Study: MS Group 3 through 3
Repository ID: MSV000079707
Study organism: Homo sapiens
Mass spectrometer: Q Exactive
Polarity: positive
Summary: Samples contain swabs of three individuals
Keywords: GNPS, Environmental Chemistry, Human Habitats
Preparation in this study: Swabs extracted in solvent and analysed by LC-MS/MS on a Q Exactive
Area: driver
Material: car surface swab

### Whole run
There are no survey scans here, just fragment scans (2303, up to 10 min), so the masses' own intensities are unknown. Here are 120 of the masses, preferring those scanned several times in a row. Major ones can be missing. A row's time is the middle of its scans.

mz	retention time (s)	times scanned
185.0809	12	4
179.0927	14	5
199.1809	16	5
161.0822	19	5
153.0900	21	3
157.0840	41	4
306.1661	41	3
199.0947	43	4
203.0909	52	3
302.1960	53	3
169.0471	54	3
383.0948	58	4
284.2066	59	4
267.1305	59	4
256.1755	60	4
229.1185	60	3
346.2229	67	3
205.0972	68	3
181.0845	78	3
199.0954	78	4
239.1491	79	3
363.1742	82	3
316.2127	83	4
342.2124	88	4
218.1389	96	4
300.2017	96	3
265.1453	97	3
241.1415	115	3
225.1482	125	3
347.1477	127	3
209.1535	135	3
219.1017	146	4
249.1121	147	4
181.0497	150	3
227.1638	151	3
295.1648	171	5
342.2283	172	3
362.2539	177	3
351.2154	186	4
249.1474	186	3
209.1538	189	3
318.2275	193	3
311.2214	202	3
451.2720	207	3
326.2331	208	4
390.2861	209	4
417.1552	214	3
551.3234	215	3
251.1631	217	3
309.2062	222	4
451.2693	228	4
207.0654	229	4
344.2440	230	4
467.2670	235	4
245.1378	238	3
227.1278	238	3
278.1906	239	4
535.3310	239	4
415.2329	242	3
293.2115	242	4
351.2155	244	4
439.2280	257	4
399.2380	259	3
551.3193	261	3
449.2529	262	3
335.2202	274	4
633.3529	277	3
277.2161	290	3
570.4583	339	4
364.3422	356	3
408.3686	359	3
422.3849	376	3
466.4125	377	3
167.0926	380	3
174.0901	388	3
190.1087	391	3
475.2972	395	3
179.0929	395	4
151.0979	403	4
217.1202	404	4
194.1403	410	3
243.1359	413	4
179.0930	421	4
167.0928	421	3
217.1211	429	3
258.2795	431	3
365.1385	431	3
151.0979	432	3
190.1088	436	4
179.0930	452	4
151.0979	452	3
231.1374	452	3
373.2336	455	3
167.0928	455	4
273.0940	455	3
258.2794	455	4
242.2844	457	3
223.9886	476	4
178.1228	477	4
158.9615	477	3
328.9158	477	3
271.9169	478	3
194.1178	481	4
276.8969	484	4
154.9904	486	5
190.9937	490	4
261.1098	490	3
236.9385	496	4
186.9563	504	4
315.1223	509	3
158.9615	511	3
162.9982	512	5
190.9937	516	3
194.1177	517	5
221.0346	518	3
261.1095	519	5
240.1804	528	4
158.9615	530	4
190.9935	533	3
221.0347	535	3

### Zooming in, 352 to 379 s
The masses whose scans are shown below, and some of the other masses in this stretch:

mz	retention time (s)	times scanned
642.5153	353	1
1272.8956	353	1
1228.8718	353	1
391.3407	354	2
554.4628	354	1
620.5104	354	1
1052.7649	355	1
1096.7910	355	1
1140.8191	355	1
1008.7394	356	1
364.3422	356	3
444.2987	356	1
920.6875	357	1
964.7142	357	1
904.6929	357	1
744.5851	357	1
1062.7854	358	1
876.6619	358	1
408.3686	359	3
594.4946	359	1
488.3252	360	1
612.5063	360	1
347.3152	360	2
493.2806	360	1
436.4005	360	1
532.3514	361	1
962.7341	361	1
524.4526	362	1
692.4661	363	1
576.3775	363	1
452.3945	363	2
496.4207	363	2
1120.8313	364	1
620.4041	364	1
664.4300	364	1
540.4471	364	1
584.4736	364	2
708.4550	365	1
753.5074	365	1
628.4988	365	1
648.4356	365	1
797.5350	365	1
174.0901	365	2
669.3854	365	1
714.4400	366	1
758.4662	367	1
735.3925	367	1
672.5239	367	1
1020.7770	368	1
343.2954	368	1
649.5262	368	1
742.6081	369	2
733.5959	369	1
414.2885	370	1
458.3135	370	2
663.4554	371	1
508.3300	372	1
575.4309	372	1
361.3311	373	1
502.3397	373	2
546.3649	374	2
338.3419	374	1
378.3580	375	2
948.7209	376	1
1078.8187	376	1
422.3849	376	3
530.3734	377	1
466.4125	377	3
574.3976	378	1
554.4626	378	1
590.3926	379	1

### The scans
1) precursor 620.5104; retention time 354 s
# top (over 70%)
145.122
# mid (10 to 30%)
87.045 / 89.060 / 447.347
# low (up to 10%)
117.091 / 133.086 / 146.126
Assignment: By mass alone: 117.091 C6H13O2+, 89.060 C4H9O2+, 87.045 C4H7O2+. Formula candidates: C34H70NO8+, score 0.68. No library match.

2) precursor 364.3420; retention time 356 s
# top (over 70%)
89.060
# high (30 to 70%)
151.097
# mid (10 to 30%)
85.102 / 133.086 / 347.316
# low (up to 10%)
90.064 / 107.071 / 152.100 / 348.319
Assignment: Losses from the precursor: NH3 to 347.316. [M+NH4]+ of C20H42O4; a weak lead is 2-[2-(2-tetradecoxyethoxy)ethoxy]ethanol, CCCCCCCCCCCCCCOCCOCCOCCO or something close to it. Likely class: Organooxygen compounds.

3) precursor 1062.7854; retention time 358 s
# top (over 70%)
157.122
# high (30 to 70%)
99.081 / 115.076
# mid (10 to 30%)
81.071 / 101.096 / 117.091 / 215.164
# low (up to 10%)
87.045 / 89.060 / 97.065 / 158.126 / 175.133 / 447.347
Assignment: By mass alone: 117.091 C6H13O2+, 115.076 C6H11O2+, 101.096 C6H13O+, 99.081 C6H11O+, 81.071 C6H9+. No confident formula. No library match.

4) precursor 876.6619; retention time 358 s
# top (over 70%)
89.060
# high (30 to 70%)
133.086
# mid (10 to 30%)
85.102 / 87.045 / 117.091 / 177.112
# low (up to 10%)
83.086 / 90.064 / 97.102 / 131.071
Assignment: Assigned ions: 177.112 C8H17O4+, 133.086 C6H13O3+, 89.060 C4H9O2+, 87.045 C4H7O2+. Ion C44H94NO15+, likely [M+NH4]+ of C44H90O15; structure open. Likely class: Organooxygen compounds.
Chance of each structure for C44H90O15 [M+NH4]+: CCCCCCCCCCCCCCCCOCCOCCOCCOCCOCCOCCOCCOCCOCCOCCOCCOCCOCCOCCO, p=43% | something else, p=57%

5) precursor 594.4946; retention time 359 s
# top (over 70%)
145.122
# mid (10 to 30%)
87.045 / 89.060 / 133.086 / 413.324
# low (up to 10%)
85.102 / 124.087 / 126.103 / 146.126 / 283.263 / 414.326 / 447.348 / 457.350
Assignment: The ion is C32H68NO8+. This ion alone may not settle the call.

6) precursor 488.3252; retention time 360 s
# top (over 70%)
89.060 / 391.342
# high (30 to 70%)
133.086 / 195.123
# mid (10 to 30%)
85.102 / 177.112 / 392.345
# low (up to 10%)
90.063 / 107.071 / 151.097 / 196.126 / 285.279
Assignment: Likely CCCCCCCCCCCCCCOCCOCCOCCOCCOS(=O)(=O)O or a close isomer (C22H46O8S, [M+NH4]+).

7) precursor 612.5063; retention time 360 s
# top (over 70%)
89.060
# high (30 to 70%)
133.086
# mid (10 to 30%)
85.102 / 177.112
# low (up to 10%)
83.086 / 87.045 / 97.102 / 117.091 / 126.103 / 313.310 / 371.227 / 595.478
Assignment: Ion C32H70NO9+, likely [M+NH4]+ of C32H66O9; structure open. Likely class: Organooxygen compounds.
Chance of each structure for C32H66O9 [M+NH4]+: CCCCCCCCCCCCCCCCOCCOCCOCCOCCOCCOCCOCCOCCO, p=53% | something else, p=47%

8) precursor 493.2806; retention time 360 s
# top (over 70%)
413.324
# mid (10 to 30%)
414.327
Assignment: Elutes with scan 6, and together they fit one molecule, C22H46O8S, as [M+NH4]+ there and [M+Na]+ here. Losses from the precursor: SO3 to 413.324. Likely CCCCCCCCCCCCCCOCCOCCOCCOCCOS(=O)(=O)O or a close isomer (C22H46O8S, [M+Na]+). Likely class: Organic sulfuric acids and derivatives.

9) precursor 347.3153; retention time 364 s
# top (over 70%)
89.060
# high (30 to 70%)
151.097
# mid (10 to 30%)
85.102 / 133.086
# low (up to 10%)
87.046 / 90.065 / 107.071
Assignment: Appears at about the same time as scan 2, and the two masses fit one molecule, C20H42O4, as [M+NH4]+ there and [M+H]+ here. Fragments: 151.097 C6H15O4+, 107.071 C4H11O3+, 85.102 C6H13+. Likely 2-[2-(2-tetradecoxyethoxy)ethoxy]ethanol, CCCCCCCCCCCCCCOCCOCCOCCO or a close isomer (C20H42O4, [M+H]+). Likely class: Organooxygen compounds.

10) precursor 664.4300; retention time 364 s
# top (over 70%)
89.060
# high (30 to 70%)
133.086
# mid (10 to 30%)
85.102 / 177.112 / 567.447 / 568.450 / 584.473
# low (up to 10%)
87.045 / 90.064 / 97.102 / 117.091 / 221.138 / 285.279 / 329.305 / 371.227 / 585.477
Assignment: Losses from the precursor: SO3 to 584.473. [M+NH4]+ of C30H62O12S; a weak lead is CCCCCCCCCCCCCCOCCOCCOCCOCCOCCOCCOCCOCCOS(=O)(=O)O or something close to it.

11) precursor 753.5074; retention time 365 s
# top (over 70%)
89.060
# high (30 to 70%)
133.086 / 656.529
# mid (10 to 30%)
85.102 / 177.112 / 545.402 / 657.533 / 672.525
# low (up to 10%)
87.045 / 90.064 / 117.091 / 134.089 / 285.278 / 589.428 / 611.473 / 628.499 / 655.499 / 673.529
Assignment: By mass alone: 117.091 C6H13O2+, 89.060 C4H9O2+, 87.045 C4H7O2+, 85.102 C6H13+. No confident formula. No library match.

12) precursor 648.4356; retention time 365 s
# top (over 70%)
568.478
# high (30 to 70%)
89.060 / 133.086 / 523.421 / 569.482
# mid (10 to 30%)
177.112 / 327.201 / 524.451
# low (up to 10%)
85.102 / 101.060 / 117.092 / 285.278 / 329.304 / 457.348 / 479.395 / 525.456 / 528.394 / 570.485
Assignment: Losses from the precursor: SO3 to 568.478. By mass alone: 117.092 C6H13O2+, 101.060 C5H9O2+, 89.060 C4H9O2+, 85.102 C6H13+. No confident formula. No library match.

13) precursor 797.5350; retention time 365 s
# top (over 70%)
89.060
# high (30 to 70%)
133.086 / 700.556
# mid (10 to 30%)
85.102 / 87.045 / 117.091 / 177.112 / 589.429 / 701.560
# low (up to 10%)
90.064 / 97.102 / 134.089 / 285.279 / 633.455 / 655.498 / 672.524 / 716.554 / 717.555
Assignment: By mass alone: 117.091 C6H13O2+, 97.102 C7H13+, 89.060 C4H9O2+, 87.045 C4H7O2+, 85.102 C6H13+. No confident formula. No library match.

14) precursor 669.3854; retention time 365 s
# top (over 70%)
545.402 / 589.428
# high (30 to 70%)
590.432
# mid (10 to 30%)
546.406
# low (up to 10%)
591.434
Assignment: Comes out with scan 10, and the two masses fit one molecule, C30H62O12S, as [M+NH4]+ there and [M+Na]+ here. Losses from the precursor: SO3 to 589.428. [M+Na]+ of C30H62O12S; a weak lead is CCCCCCCCCCCCCCOCCOCCOCCOCCOCCOCCOCCOCCOS(=O)(=O)O or something close to it.

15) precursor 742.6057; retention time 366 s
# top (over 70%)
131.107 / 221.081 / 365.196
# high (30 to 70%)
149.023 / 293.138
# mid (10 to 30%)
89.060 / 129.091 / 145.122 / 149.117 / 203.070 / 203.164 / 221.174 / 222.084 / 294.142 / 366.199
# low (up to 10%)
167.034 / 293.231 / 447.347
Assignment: Ion C39H84NO11+, likely [M+NH4]+ of C39H80O11; structure open. Likely class: Organooxygen compounds. A better scan would help confirm this.

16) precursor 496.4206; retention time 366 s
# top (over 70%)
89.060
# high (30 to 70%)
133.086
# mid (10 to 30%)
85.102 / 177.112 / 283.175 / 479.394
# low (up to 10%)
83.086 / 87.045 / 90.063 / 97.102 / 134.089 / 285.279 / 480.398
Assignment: Losses from the precursor: NH3 to 479.394. [M+NH4]+ of C26H54O7; a weak lead is 3,6,9,12,15,18-Hexaoxadotriacontan-1-ol, CCCCCCCCCCCCCCOCCOCCOCCOCCOCCOCCO or something close to it. Likely class: Organooxygen compounds.

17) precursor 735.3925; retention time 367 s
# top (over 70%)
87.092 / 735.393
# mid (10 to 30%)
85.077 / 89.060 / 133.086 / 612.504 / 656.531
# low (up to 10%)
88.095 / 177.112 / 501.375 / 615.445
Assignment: By mass alone: 89.060 C4H9O2+, 87.092 C4H11N2+, 85.077 C4H9N2+. No confident formula. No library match.

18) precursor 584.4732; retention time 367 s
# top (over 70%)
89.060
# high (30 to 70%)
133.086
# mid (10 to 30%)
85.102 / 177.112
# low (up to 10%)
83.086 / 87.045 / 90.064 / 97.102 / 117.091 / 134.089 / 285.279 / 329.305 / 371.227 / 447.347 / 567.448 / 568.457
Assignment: Assigned product ions: 177.112 C8H17O4+, 133.086 C6H13O3+, 89.060 C4H9O2+. The ion is C30H66NO9+. Likely class: Organooxygen compounds.

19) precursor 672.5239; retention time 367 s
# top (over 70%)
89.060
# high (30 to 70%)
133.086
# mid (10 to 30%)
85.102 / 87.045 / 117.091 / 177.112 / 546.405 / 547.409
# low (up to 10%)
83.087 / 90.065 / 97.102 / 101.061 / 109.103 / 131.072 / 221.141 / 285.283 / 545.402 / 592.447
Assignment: Assigned ions: 133.086 C6H13O3+, 89.060 C4H9O2+, 85.102 C6H13+. Ion C34H74NO11+, likely [M+NH4]+ of C34H70O11; structure open. Likely class: Organooxygen compounds.
Chance of each structure for C34H70O11 [M+NH4]+: CCCCCCCCCCCCCCOCCOCCOCCOCCOCCOCCOCCOCCOCCOCCO, p=50% | something else, p=50%

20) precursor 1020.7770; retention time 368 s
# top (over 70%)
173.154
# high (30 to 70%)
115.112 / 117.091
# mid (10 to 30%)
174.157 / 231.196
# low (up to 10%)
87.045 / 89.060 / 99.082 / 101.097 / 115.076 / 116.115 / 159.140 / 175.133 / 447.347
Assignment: Fragments: 173.154 C10H21O2+, 117.091 C6H13O2+, 115.112 C7H15O+. Ion formula probably C52H110NO17+.
Chance of each structure for C52H106O17 [M+NH4]+: CCCCOCC(C)OCC(C)OCC(C)OCC(C)OCC(C)OCC(C)OCC(C)OCC(C)OCC(C)OCC(C)OCC(C)OCC(C)OCC(C)OCC(C)OCC(C)OCC(C)O, p=48% | something else, p=52%

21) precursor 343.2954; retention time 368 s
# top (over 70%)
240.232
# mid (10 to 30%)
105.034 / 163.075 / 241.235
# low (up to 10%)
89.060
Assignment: The ion is C19H39N2O3+.

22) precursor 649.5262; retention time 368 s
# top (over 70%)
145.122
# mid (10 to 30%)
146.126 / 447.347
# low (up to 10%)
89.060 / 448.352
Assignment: By mass alone: 89.060 C4H9O2+. Formula candidates: C37H69N4O5+, score 0.09. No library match.

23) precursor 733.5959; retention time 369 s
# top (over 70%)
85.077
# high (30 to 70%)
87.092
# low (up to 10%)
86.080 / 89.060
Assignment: By mass alone: 89.060 C4H9O2+, 87.092 C4H11N2+, 85.077 C4H9N2+. Formula candidates: C40H81N2O9+, score 0.22. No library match.

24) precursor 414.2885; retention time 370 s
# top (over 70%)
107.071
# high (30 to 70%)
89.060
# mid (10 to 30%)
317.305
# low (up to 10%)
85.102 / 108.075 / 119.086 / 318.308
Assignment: Assigned product ions: 317.305 C19H41O3+, 119.086 C9H11+, 107.071 C4H11O3+, 89.060 C4H9O2+, 85.102 C6H13+. [M+NH4]+ of C19H40O6S; a weak lead is 2-(2-pentadecoxyethoxy)ethyl hydrogen sulfate, CCCCCCCCCCCCCCCOCCOCCOS(=O)(=O)O or something close to it. Likely class: Organic sulfuric acids and derivatives.

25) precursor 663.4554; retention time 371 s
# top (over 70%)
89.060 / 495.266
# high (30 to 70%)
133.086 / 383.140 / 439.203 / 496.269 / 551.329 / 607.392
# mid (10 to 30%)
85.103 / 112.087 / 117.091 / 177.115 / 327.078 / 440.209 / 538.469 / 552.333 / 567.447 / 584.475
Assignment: Losses from the precursor: C4H8 to 607.392. Fragment formulas: 551.329 C34H48O4P+, 495.266 C30H40O4P+, 439.203 C26H32O4P+. Ion C42H64O4P+, likely [M+H]+ of C42H63O4P; structure open.

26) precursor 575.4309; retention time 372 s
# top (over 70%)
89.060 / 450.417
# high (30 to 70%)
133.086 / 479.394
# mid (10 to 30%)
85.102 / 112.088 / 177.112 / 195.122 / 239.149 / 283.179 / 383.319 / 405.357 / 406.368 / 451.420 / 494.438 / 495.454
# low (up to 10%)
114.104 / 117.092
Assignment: By mass alone: 89.060 C4H9O2+, 85.102 C6H13+. No confident formula. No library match.

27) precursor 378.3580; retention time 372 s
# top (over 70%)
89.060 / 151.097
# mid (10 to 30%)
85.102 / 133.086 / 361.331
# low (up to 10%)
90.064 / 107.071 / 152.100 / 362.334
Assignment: Losses from the precursor: NH3 to 361.331. Peaks explained: 151.097 C6H15O4+, 85.102 C6H13+. [M+NH4]+ of C21H44O4; a weak lead is 2-[2-(2-pentadecoxyethoxy)ethoxy]ethanol, CCCCCCCCCCCCCCCOCCOCCOCCO or something close to it. Likely class: Organooxygen compounds.

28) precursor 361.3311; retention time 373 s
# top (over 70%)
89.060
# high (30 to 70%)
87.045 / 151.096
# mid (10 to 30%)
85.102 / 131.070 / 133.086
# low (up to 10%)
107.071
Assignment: Appears at about the same time as scan 27, and the two masses fit one molecule, C21H44O4, as [M+NH4]+ there and [M+H]+ here. The ion is then C21H45O4+.

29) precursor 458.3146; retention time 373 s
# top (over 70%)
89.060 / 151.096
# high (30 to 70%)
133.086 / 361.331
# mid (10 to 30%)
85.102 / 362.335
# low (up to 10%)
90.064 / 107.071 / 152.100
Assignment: Likely 2-[2-(2-pentadecoxyethoxy)ethoxy]ethyl hydrogen sulfate, CCCCCCCCCCCCCCCOCCOCCOCCOS(=O)(=O)O or a close isomer (C21H44O7S, [M+NH4]+). Likely class: Organic sulfuric acids and derivatives.

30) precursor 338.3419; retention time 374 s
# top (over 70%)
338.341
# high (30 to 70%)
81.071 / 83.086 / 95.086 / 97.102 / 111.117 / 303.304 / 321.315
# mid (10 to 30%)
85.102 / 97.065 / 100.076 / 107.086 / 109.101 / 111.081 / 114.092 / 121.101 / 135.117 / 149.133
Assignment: Losses from the precursor: NH3 to 321.315, H2O + NH3 to 303.304. Fragment formulas: 97.102 C7H13+, 83.086 C6H11+, 81.071 C6H9+. Ion C22H44NO+, likely [M+H]+ of C22H43NO; structure open. Likely class: Fatty Acyls.

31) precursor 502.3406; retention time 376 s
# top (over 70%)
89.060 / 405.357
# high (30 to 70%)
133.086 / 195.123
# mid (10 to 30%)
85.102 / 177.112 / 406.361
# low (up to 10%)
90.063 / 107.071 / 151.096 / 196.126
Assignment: [M+NH4]+ of C23H48O8S; a weak lead is CCCCCCCCCCCCCCCOCCOCCOCCOCCOS(=O)(=O)O or something close to it. Likely class: Organic sulfuric acids and derivatives.

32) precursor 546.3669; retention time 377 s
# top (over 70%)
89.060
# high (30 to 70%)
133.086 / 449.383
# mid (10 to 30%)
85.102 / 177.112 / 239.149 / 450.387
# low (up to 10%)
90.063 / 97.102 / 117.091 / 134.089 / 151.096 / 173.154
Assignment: Ion C25H56NO9S+, likely [M+NH4]+ of C25H52O9S; structure open.
Chance of each structure for C25H52O9S [M+NH4]+: CCCCCCCCCCCCCCCOCCOCCOCCOCCOCCOS(=O)(=O)O, p=47% | something else, p=53%

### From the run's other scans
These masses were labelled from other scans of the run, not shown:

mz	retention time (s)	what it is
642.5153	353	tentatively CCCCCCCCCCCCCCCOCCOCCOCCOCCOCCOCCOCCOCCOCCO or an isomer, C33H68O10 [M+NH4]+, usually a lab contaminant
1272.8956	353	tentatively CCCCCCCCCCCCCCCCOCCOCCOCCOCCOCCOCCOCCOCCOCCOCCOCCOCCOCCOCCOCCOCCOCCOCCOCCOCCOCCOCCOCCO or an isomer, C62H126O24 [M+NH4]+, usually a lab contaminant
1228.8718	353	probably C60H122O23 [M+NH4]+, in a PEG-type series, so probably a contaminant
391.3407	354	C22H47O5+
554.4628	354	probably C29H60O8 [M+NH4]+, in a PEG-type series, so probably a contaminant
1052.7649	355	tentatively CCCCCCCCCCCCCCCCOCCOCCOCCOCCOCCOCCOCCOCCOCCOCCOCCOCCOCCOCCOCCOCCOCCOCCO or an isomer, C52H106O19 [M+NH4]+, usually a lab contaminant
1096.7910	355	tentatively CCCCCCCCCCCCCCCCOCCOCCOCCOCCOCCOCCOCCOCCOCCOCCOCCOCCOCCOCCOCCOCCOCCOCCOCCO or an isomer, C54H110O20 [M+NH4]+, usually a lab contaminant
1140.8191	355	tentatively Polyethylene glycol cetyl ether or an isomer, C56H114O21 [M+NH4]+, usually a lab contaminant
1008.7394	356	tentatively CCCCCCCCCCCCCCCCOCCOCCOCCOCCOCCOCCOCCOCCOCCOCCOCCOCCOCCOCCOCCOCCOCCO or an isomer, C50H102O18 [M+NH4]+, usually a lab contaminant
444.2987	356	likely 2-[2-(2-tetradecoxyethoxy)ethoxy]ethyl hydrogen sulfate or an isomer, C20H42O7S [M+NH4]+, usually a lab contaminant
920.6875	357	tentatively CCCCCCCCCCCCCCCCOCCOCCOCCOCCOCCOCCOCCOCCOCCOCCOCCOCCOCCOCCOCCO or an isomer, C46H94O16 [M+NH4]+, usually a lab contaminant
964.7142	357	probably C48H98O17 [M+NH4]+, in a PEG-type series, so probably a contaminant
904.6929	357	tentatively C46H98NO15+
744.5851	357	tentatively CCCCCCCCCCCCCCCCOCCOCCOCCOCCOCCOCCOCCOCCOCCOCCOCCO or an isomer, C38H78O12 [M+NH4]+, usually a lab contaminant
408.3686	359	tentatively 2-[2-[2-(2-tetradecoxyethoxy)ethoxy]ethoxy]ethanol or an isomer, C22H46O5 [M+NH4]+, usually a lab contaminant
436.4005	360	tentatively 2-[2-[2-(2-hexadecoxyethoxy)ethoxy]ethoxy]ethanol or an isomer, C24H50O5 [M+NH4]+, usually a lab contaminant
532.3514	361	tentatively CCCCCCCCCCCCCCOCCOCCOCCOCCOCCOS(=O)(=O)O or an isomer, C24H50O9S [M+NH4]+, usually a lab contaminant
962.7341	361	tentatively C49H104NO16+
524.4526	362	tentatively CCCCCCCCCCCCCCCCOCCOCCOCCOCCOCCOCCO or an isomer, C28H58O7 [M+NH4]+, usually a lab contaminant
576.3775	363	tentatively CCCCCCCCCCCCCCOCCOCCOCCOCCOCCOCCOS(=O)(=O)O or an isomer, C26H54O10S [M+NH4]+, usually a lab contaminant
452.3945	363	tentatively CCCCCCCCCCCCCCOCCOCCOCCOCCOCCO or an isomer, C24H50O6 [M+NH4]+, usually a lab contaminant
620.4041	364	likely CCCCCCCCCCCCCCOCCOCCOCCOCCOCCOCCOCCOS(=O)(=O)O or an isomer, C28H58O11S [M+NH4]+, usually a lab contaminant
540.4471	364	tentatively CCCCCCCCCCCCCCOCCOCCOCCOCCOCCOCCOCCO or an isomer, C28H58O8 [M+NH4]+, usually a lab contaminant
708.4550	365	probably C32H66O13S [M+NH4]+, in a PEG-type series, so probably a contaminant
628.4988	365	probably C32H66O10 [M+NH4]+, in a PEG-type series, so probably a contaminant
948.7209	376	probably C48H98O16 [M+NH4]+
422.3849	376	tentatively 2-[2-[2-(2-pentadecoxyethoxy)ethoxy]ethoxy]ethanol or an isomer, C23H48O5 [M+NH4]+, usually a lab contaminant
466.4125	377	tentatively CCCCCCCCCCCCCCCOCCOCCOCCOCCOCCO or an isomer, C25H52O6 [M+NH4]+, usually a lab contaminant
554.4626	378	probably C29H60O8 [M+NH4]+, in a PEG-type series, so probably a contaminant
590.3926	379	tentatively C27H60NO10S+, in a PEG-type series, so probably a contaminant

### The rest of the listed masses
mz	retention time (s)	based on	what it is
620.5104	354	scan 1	unlabelled
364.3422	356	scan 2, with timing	probably [M+NH4]+ of the molecule that gives 347.3152 (likely 2-[2-(2-tetradecoxyethoxy)ethoxy]ethanol or an isomer), usually a lab contaminant
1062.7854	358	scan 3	unlabelled
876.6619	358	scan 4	probably C44H90O15 [M+NH4]+, in a PEG-type series, so probably a contaminant
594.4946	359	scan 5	probably C32H68NO8+
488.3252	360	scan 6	likely CCCCCCCCCCCCCCOCCOCCOCCOCCOS(=O)(=O)O or an isomer, C22H46O8S [M+NH4]+, usually a lab contaminant
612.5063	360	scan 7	probably C32H66O9 [M+NH4]+
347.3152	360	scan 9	likely 2-[2-(2-tetradecoxyethoxy)ethoxy]ethanol or an isomer, C20H42O4 [M+H]+, usually a lab contaminant
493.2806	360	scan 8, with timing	probably [M+Na]+ of the molecule that gives 488.3252 (likely CCCCCCCCCCCCCCOCCOCCOCCOCCOS(=O)(=O)O or an isomer), usually a lab contaminant
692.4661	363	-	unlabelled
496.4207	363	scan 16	tentatively 3,6,9,12,15,18-Hexaoxadotriacontan-1-ol or an isomer, C26H54O7 [M+NH4]+, usually a lab contaminant
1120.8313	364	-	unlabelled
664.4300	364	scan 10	tentatively CCCCCCCCCCCCCCOCCOCCOCCOCCOCCOCCOCCOCCOS(=O)(=O)O or an isomer, C30H62O12S [M+NH4]+, usually a lab contaminant
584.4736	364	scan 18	C30H66NO9+, in a PEG-type series, so probably a contaminant
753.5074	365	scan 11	unlabelled
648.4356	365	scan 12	unlabelled
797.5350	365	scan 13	unlabelled
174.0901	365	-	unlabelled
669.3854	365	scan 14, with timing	probably [M+Na]+ of the molecule that gives 664.4300 (C30H62O12S), usually a lab contaminant
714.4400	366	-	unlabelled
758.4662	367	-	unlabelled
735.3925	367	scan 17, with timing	probably [M+2Na-H]+ of the molecule that gives 708.4550 (C32H66O13S), in a PEG-type series, so probably a contaminant
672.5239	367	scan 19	probably C34H70O11 [M+NH4]+, in a PEG-type series, so probably a contaminant
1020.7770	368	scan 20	tentatively C52H110NO17+
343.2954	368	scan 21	C19H39N2O3+
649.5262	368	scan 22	unlabelled
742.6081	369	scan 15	probably C39H80O11 [M+NH4]+
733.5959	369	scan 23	unlabelled
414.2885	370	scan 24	tentatively 2-(2-pentadecoxyethoxy)ethyl hydrogen sulfate or an isomer, C19H40O6S [M+NH4]+, usually a lab contaminant
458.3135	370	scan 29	likely 2-[2-(2-pentadecoxyethoxy)ethoxy]ethyl hydrogen sulfate or an isomer, C21H44O7S [M+NH4]+, usually a lab contaminant
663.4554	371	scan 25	probably C42H63O4P [M+H]+
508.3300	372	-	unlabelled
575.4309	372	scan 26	unlabelled
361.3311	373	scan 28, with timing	probably [M+H]+ of the molecule that gives 378.3580 (tentatively 2-[2-(2-pentadecoxyethoxy)ethoxy]ethanol or an isomer), usually a lab contaminant
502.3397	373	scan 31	tentatively CCCCCCCCCCCCCCCOCCOCCOCCOCCOS(=O)(=O)O or an isomer, C23H48O8S [M+NH4]+, usually a lab contaminant
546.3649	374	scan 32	probably C25H52O9S [M+NH4]+, in a PEG-type series, so probably a contaminant
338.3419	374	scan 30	probably C22H43NO [M+H]+
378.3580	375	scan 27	tentatively 2-[2-(2-pentadecoxyethoxy)ethoxy]ethanol or an isomer, C21H44O4 [M+NH4]+, usually a lab contaminant
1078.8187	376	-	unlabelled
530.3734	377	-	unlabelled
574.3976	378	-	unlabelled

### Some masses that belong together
- At 360 s, 2 masses probably come from one molecule, likely CCCCCCCCCCCCCCOCCOCCOCCOCCOS(=O)(=O)O or an isomer (C22H46O8S), usually a lab contaminant: 488.3252 [M+NH4]+ and 493.2806 [M+Na]+.
- At 360 s, 2 masses probably come from one molecule, likely 2-[2-(2-tetradecoxyethoxy)ethoxy]ethanol or an isomer (C20H42O4), usually a lab contaminant: 347.3152 [M+H]+ and 364.3422 [M+NH4]+.
- At 364 s, 2 masses probably come from one molecule, tentatively CCCCCCCCCCCCCCOCCOCCOCCOCCOCCOCCOCCOCCOS(=O)(=O)O or an isomer (C30H62O12S), usually a lab contaminant: 664.4300 [M+NH4]+ and 669.3854 [M+Na]+.
- At 365 s, 2 masses probably come from one molecule, C32H66O13S, in a PEG-type series, so probably a contaminant: 708.4550 [M+NH4]+ and 735.3925 [M+2Na-H]+.
- At 375 s, 2 masses probably come from one molecule, tentatively 2-[2-(2-pentadecoxyethoxy)ethoxy]ethanol or an isomer (C21H44O4), usually a lab contaminant: 378.3580 [M+NH4]+ and 361.3311 [M+H]+.